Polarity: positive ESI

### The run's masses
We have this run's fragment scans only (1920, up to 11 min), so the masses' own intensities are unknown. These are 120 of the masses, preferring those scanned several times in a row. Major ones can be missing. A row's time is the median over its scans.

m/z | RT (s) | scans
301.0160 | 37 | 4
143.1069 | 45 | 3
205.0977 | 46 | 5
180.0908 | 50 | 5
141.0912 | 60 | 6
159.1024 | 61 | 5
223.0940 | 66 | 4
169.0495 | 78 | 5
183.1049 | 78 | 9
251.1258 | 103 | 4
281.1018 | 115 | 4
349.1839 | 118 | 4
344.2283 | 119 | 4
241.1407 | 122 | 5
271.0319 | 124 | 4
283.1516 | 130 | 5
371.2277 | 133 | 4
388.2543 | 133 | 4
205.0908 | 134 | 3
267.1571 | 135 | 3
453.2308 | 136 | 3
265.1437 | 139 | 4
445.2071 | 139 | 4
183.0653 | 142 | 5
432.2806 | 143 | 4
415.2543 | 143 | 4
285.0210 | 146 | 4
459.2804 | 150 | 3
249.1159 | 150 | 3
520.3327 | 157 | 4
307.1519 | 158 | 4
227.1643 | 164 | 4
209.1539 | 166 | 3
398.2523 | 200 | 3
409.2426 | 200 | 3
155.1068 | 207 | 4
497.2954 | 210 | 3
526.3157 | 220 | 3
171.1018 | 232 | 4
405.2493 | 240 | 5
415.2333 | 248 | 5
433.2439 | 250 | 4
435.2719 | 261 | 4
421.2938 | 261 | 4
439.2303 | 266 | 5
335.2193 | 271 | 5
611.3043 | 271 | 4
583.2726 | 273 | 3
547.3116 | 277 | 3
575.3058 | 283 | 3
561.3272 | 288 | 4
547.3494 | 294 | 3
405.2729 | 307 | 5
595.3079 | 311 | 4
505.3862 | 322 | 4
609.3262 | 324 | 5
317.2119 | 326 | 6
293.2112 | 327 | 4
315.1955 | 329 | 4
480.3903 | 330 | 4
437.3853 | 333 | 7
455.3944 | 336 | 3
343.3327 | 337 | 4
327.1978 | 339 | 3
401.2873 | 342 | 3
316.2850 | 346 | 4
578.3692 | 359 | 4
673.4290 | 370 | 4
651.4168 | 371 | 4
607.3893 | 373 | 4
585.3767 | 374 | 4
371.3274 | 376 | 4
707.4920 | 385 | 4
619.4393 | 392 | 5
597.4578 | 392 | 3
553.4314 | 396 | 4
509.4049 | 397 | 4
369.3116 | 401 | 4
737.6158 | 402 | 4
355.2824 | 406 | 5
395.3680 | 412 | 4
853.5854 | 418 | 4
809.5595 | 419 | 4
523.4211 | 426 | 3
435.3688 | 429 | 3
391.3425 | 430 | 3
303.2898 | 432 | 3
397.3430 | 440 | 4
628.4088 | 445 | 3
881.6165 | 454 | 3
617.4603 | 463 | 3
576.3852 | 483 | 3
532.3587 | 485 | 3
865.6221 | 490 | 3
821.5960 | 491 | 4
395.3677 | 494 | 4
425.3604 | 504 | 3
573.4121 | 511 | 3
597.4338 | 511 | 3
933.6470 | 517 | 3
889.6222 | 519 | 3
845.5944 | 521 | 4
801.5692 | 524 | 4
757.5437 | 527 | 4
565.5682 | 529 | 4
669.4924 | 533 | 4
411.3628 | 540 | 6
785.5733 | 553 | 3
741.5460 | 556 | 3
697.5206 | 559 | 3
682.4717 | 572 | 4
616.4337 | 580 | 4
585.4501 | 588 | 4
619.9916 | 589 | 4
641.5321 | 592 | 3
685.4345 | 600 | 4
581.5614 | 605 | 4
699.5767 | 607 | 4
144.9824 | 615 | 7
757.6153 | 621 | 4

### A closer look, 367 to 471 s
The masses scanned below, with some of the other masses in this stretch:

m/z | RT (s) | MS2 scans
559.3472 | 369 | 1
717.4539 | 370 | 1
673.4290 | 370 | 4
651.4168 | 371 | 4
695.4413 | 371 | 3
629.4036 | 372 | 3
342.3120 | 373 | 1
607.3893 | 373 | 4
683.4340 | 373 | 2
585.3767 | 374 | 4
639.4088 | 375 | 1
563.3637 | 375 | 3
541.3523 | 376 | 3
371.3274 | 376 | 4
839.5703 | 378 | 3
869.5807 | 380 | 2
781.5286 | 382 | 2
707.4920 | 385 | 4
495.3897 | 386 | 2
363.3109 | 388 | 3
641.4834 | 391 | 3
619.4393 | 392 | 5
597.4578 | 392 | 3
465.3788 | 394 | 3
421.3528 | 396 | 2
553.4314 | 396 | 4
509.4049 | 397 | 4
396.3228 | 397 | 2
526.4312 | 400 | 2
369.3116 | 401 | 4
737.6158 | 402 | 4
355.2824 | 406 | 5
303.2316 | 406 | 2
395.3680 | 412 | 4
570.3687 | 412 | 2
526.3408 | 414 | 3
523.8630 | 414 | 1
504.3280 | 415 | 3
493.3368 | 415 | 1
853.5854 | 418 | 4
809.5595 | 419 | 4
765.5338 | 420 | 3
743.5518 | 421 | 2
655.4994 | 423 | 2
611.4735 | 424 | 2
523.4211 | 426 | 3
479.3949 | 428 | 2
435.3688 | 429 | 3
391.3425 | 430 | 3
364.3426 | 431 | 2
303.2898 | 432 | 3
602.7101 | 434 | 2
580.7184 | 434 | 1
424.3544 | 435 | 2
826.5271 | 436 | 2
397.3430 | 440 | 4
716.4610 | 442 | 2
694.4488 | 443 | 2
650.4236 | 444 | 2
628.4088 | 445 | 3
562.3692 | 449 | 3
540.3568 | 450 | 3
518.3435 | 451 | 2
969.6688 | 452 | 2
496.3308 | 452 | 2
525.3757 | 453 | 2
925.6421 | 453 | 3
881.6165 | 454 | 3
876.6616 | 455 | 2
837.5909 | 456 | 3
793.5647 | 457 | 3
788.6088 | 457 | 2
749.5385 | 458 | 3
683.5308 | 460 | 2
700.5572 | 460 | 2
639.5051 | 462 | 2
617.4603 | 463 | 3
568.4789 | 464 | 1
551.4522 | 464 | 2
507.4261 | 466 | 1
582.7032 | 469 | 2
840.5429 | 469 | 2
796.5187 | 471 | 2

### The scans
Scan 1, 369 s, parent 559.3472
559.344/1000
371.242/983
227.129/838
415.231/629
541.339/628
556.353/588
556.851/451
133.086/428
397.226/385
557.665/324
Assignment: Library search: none. No confident formula. Losses from the precursor: H2O to 541.339.

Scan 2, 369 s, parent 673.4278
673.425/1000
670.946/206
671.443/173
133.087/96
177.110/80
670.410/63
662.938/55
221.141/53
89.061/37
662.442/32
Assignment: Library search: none. No confident formula.

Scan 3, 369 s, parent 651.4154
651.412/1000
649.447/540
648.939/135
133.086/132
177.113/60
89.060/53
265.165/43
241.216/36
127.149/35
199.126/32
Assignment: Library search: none. No confident formula. Fragments with one fitting formula: 89.060 C4H9O2+.

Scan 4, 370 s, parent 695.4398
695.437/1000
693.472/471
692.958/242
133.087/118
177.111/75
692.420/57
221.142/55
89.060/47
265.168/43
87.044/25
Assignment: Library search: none. No confident formula. Fragments with one fitting formula: 89.060 C4H9O2+, 87.044 C4H7O2+.

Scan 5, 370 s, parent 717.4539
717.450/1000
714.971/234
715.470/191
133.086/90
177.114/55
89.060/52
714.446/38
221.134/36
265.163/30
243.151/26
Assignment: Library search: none. No confident formula. Fragments with one fitting formula: 89.060 C4H9O2+.

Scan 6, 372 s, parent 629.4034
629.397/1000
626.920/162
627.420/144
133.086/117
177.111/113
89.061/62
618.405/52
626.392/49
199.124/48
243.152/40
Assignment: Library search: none. No confident formula.

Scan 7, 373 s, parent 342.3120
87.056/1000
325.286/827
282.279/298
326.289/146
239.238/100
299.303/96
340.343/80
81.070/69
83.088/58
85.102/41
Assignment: Likely formula C19H39N3O2 ([M+H]+, ion C19H40N3O2+).
Peak assignments:
  325.286 = C19H37N2O2+ (NH3 lost)
  282.279 = C18H36NO+ (CH4N2O lost)
  87.056 = C3H7N2O+
  85.102 = C6H13+
  81.070 = C6H9+
Candidates for C19H39N3O2 [M+H]+, with the chance of each:
  0.16 CCCCCCCCCCCCCCCC(=O)NCCNC(N)=O (in silico)
  0.84 none of these

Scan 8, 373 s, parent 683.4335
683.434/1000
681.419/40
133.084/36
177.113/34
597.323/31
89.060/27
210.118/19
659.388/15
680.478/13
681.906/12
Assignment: Tentative composition C37H63O11+. This scan alone may not settle the call.

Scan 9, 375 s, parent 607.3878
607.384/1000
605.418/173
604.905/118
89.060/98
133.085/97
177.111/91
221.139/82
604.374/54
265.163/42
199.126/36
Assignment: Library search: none. No confident formula. Fragments with one fitting formula: 89.060 C4H9O2+.

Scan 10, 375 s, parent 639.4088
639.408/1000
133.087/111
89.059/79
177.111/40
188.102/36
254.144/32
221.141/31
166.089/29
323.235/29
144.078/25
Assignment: Ion formula C35H59O10+; adduct and structure open. This scan alone may not settle the call.

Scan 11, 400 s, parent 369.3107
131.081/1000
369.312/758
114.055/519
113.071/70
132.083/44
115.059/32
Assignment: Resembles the [M+H]+ spectrum of Ornithine-C16:0 (CCCCCCCCCCCCCCCC(=O)NC(CCCN)C(=O)O, m/z 371.3268); the precursor differs by -H2. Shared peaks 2, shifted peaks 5. Ion C21H41N2O3+, neutral C21H40N2O3. Treat the relationship as a lead only.
Peak assignments:
  369.312 = C21H41N2O3+ precursor
  131.081 = C5H11N2O2+
  114.055 = C5H8NO2+
  113.071 = C5H9N2O+

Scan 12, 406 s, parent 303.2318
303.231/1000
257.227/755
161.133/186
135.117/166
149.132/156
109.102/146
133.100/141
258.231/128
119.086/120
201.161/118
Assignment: Ion formula C20H31O2+; adduct and structure open.
Peak assignments:
  303.231 = C20H31O2+ precursor
  257.227 = C19H29+ (CH2O2 lost)
  161.133 = C12H17+
  149.132 = C11H17+
  135.117 = C10H15+
  119.086 = C9H11+

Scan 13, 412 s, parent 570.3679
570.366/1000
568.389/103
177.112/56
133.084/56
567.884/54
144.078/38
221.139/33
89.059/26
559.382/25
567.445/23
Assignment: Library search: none. No confident formula. Fragments with one fitting formula: 89.059 C4H9O2+.

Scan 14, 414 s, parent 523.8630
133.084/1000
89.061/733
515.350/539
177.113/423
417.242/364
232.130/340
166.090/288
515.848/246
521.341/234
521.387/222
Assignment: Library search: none. No confident formula.

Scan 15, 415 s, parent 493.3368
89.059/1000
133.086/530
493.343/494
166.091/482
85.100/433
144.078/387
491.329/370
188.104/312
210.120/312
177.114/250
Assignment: Tentative composition C25H49O9+. This scan alone may not settle the call.

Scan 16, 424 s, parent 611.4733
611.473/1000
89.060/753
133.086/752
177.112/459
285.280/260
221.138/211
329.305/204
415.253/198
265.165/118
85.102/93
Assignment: Ion formula C32H67O10+; adduct and structure open. Likely class: Organooxygen compounds.
Peak assignments:
  611.473 = C32H67O10+ precursor
  415.253 = C18H39O10+
  329.305 = C20H41O3+
  285.280 = C18H37O2+
  265.165 = C12H25O6+
  221.138 = C10H21O5+
  89.060 = C4H9O2+
  85.102 = C6H13+

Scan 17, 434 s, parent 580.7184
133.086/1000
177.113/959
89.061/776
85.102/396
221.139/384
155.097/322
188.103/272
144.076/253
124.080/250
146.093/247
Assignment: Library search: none. No confident formula. Fragments with one fitting formula: 144.076 C5H10N3O2+, 89.061 C4H9O2+, 85.102 C6H13+.

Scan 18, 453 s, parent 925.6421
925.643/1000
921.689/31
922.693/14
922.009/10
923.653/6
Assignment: Tentative composition C46H94NaO16+. Another ion of the same compound would help confirm this.

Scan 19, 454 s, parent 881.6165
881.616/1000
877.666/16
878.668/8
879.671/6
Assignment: Tentative composition C44H90NaO15+. Another ion of the same compound would help confirm this.

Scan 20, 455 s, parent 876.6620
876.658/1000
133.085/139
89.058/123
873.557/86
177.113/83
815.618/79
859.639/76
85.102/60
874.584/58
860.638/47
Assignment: Tentative composition C44H94NO15+. This scan alone may not settle the call.

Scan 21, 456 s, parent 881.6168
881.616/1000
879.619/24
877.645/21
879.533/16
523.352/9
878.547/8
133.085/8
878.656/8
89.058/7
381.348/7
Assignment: Tentative composition C44H90NaO15+. Another ion of the same compound would help confirm this.

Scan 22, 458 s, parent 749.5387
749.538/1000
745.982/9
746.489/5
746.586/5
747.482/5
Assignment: Tentative composition C38H78NaO12+. Another ion of the same compound would help confirm this.

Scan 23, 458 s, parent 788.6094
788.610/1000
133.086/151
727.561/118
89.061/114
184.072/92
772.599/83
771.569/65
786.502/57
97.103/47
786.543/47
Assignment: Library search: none. No confident formula.

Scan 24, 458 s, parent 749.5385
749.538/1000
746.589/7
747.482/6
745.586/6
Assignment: Tentative composition C38H78NaO12+. Another ion of the same compound would help confirm this.

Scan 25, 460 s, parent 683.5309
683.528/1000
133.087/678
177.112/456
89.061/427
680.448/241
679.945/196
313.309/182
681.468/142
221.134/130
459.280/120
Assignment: Tentative composition C36H75O11+. This scan alone may not settle the call.
Peak assignments:
  683.528 = C36H75O11+ precursor
  459.280 = C20H43O11+
  89.061 = C4H9O2+
Candidates for C36H74O11 [M+H]+, with the chance of each:
  0.24 CCCCCCCCCCCCCCCCOCCOCCOCCOCCOCCOCCOCCOCCOCCOCCO
  0.76 none of these

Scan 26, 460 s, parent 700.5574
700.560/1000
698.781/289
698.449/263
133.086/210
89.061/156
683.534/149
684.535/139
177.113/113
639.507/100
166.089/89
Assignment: Tentative composition C36H78NO11+.

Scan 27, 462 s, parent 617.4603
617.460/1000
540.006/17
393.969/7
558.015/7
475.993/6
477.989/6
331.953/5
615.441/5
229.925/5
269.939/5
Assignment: Ion formula C32H66NaO9+; adduct and structure open. Another ion of the same compound would help confirm this.

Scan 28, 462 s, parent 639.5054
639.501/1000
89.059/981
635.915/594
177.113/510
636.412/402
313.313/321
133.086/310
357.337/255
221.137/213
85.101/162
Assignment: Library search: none. No confident formula. Fragments with one fitting formula: 89.059 C4H9O2+, 85.101 C6H13+.

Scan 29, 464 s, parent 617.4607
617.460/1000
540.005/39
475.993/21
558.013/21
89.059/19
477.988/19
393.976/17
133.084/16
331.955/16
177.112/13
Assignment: Ion formula C32H66NaO9+; adduct and structure open. Another ion of the same compound would help confirm this.

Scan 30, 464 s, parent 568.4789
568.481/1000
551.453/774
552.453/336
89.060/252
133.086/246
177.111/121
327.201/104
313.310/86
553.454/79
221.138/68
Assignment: Tentatively CCCCCCCCCCCCCCCCOCCOCCOCCOCCOCCOCCOCCO or a related isomer (C30H62O8, [M+NH4]+).
Peak assignments:
  568.481 = C30H66NO8+ precursor
  551.453 = C30H63O8+ (NH3 lost)
  327.201 = C14H31O8+

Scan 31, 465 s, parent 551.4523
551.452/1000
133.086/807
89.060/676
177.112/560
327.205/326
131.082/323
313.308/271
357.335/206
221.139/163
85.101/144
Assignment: Elutes with scan 30, and together they fit one molecule, C30H62O8, as [M+NH4]+ there and [M+H]+ here. So this ion is probably C30H63O8+.
Peak assignments:
  551.452 = C30H63O8+ precursor
  85.101 = C6H13+
Candidates for C30H62O8 [M+H]+, with the chance of each:
  0.28 CCCCCCCCCCCCCCCCOCCOCCOCCOCCOCCOCCOCCO
  0.72 none of these

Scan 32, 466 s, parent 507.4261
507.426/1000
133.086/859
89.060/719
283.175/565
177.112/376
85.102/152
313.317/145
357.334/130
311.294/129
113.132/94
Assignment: Likely formula C28H58O7 ([M+H]+, ion C28H59O7+).
Peak assignments:
  507.426 = C28H59O7+ precursor
  283.175 = C12H27O7+
  113.132 = C8H17+
  85.102 = C6H13+
Candidates for C28H58O7 [M+H]+, with the chance of each:
  0.38 CCCCCCCCCCCCCCCCOCCOCCOCCOCCOCCOCCO
  0.62 none of these

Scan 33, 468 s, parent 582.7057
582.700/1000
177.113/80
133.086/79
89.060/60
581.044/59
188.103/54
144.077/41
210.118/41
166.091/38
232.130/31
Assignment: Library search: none. No confident formula. Fragments with one fitting formula: 144.077 C5H10N3O2+, 89.060 C4H9O2+.

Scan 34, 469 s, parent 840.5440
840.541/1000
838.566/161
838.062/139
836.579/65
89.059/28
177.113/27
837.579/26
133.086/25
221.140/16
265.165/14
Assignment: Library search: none. No confident formula. Fragments with one fitting formula: 89.059 C4H9O2+.

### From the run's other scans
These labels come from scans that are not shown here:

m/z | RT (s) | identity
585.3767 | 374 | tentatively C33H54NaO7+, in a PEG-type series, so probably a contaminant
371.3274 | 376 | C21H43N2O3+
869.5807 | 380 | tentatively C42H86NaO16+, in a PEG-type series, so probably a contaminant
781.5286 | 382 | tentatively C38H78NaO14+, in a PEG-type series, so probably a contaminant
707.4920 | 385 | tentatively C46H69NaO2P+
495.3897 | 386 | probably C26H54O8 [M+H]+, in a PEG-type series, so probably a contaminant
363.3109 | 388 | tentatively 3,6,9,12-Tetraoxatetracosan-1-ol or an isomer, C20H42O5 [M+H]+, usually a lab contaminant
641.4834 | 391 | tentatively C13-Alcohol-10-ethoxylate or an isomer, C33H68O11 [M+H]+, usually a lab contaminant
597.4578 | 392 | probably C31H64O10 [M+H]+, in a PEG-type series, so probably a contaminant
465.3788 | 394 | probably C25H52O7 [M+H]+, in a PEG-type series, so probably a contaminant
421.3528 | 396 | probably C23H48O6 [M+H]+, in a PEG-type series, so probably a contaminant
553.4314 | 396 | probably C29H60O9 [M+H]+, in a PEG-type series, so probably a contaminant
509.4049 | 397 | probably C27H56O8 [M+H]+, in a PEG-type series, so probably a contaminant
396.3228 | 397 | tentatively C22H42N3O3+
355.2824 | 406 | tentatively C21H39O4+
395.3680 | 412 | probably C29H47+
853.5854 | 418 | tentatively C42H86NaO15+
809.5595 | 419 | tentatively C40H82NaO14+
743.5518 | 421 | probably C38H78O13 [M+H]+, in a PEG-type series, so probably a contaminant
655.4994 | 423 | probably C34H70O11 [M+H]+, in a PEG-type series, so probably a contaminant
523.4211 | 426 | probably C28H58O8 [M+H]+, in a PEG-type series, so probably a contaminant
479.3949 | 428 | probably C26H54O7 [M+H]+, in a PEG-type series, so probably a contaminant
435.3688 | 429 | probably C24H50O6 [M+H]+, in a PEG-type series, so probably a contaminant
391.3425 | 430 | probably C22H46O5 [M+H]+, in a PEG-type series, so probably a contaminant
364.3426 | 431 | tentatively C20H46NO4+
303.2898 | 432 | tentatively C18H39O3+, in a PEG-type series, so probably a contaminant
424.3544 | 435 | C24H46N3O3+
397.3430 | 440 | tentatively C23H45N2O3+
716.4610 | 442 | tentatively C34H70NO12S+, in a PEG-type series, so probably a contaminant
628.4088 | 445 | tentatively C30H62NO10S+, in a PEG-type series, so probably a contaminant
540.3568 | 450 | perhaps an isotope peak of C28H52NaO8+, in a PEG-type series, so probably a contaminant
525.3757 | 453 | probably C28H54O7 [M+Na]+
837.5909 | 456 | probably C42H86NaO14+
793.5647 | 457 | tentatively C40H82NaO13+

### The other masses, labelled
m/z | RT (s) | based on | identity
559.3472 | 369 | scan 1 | no label
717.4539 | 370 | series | likely an ethoxylated polymer, one of a series with steps of C2H4O
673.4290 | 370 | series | likely an ethoxylated polymer, one of a series with steps of C2H4O
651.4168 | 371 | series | likely an ethoxylated polymer, one of a series with steps of C2H4O
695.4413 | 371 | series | likely an ethoxylated polymer, one of a series with steps of C2H4O
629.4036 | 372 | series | likely an ethoxylated polymer, one of a series with steps of C2H4O
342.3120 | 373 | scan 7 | probably C19H39N3O2 [M+H]+
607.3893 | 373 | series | likely an ethoxylated polymer, one of a series with steps of C2H4O
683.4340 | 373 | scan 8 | tentatively C37H63O11+
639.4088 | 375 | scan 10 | probably C35H59O10+
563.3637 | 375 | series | likely an ethoxylated polymer, one of a series with steps of C2H4O
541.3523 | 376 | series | likely an ethoxylated polymer, one of a series with steps of C2H4O
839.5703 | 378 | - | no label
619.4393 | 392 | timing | probably [M+Na]+ of the molecule that gives 597.4578 (C31H64O10), in a PEG-type series, so probably a contaminant
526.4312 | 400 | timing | probably [M+NH4]+ of the molecule that gives 509.4049 (C27H56O8), in a PEG-type series, so probably a contaminant
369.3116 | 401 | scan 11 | probably C21H40N2O3 [M+H]+
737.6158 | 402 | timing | probably [2M+H]+ of the molecule that gives 369.3116 (C21H40N2O3)
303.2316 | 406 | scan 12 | C20H31O2+
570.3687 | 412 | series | likely an ethoxylated polymer, one of a series with steps of C2H4O
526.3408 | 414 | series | likely an ethoxylated polymer, one of a series with steps of C2H4O
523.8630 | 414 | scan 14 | no label
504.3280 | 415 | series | likely an ethoxylated polymer, one of a series with steps of C2H4O
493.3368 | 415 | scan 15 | tentatively C25H49O9+
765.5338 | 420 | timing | probably [M+Na]+ of the molecule that gives 743.5518 (C38H78O13), in a PEG-type series, so probably a contaminant
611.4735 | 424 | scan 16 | C32H67O10+, in a PEG-type series, so probably a contaminant
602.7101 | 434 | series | likely an ethoxylated polymer, one of a series with steps of C2H4O
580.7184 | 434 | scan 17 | no label
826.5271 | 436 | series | likely an ethoxylated polymer, one of a series with steps of C2H4O
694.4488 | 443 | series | likely an ethoxylated polymer, one of a series with steps of C2H4O
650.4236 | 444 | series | likely an ethoxylated polymer, one of a series with steps of C2H4O
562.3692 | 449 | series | likely an ethoxylated polymer, one of a series with steps of C2H4O
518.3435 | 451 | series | likely an ethoxylated polymer, one of a series with steps of C2H4O
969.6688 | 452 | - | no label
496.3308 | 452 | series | likely an ethoxylated polymer, one of a series with steps of C2H4O
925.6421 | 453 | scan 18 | tentatively C46H94NaO16+
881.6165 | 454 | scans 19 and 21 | tentatively C44H90NaO15+
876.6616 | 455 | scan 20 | tentatively C44H94NO15+
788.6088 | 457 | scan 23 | no label
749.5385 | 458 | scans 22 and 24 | tentatively C38H78NaO12+
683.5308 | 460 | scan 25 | tentatively C36H75O11+, in a PEG-type series, so probably a contaminant
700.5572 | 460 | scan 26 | tentatively C36H78NO11+
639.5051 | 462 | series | likely an ethoxylated polymer, one of a series with steps of C2H4O
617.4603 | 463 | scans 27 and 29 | probably C32H66NaO9+
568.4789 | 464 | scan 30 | tentatively CCCCCCCCCCCCCCCCOCCOCCOCCOCCOCCOCCOCCO or an isomer, C30H62O8 [M+NH4]+, usually a lab contaminant
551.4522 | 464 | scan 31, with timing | probably [M+H]+ of the molecule that gives 568.4789 (tentatively CCCCCCCCCCCCCCCCOCCOCCOCCOCCOCCOCCOCCO or an isomer), usually a lab contaminant
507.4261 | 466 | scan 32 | probably C28H58O7 [M+H]+, in a PEG-type series, so probably a contaminant
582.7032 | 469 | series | likely an ethoxylated polymer, one of a series with steps of C2H4O
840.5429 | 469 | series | likely an ethoxylated polymer, one of a series with steps of C2H4O
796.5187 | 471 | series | likely an ethoxylated polymer, one of a series with steps of C2H4O

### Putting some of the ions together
- At 392 s, 2 masses probably come from one molecule, C31H64O10, in a PEG-type series, so probably a contaminant: 597.4578 [M+H]+ and 619.4393 [M+Na]+.
- At 397 s, 2 masses probably come from one molecule, C27H56O8, in a PEG-type series, so probably a contaminant: 509.4049 [M+H]+ and 526.4312 [M+NH4]+.
- At 401 s, 2 masses probably come from one molecule, C21H40N2O3: 369.3116 [M+H]+ and 737.6158 [2M+H]+.
- At 421 s, 2 masses probably come from one molecule, C38H78O13, in a PEG-type series, so probably a contaminant: 743.5518 [M+H]+ and 765.5338 [M+Na]+.
- At 464 s, 2 masses probably come from one molecule, tentatively CCCCCCCCCCCCCCCCOCCOCCOCCOCCOCCOCCOCCO or an isomer (C30H62O8), usually a lab contaminant: 568.4789 [M+NH4]+ and 551.4522 [M+H]+.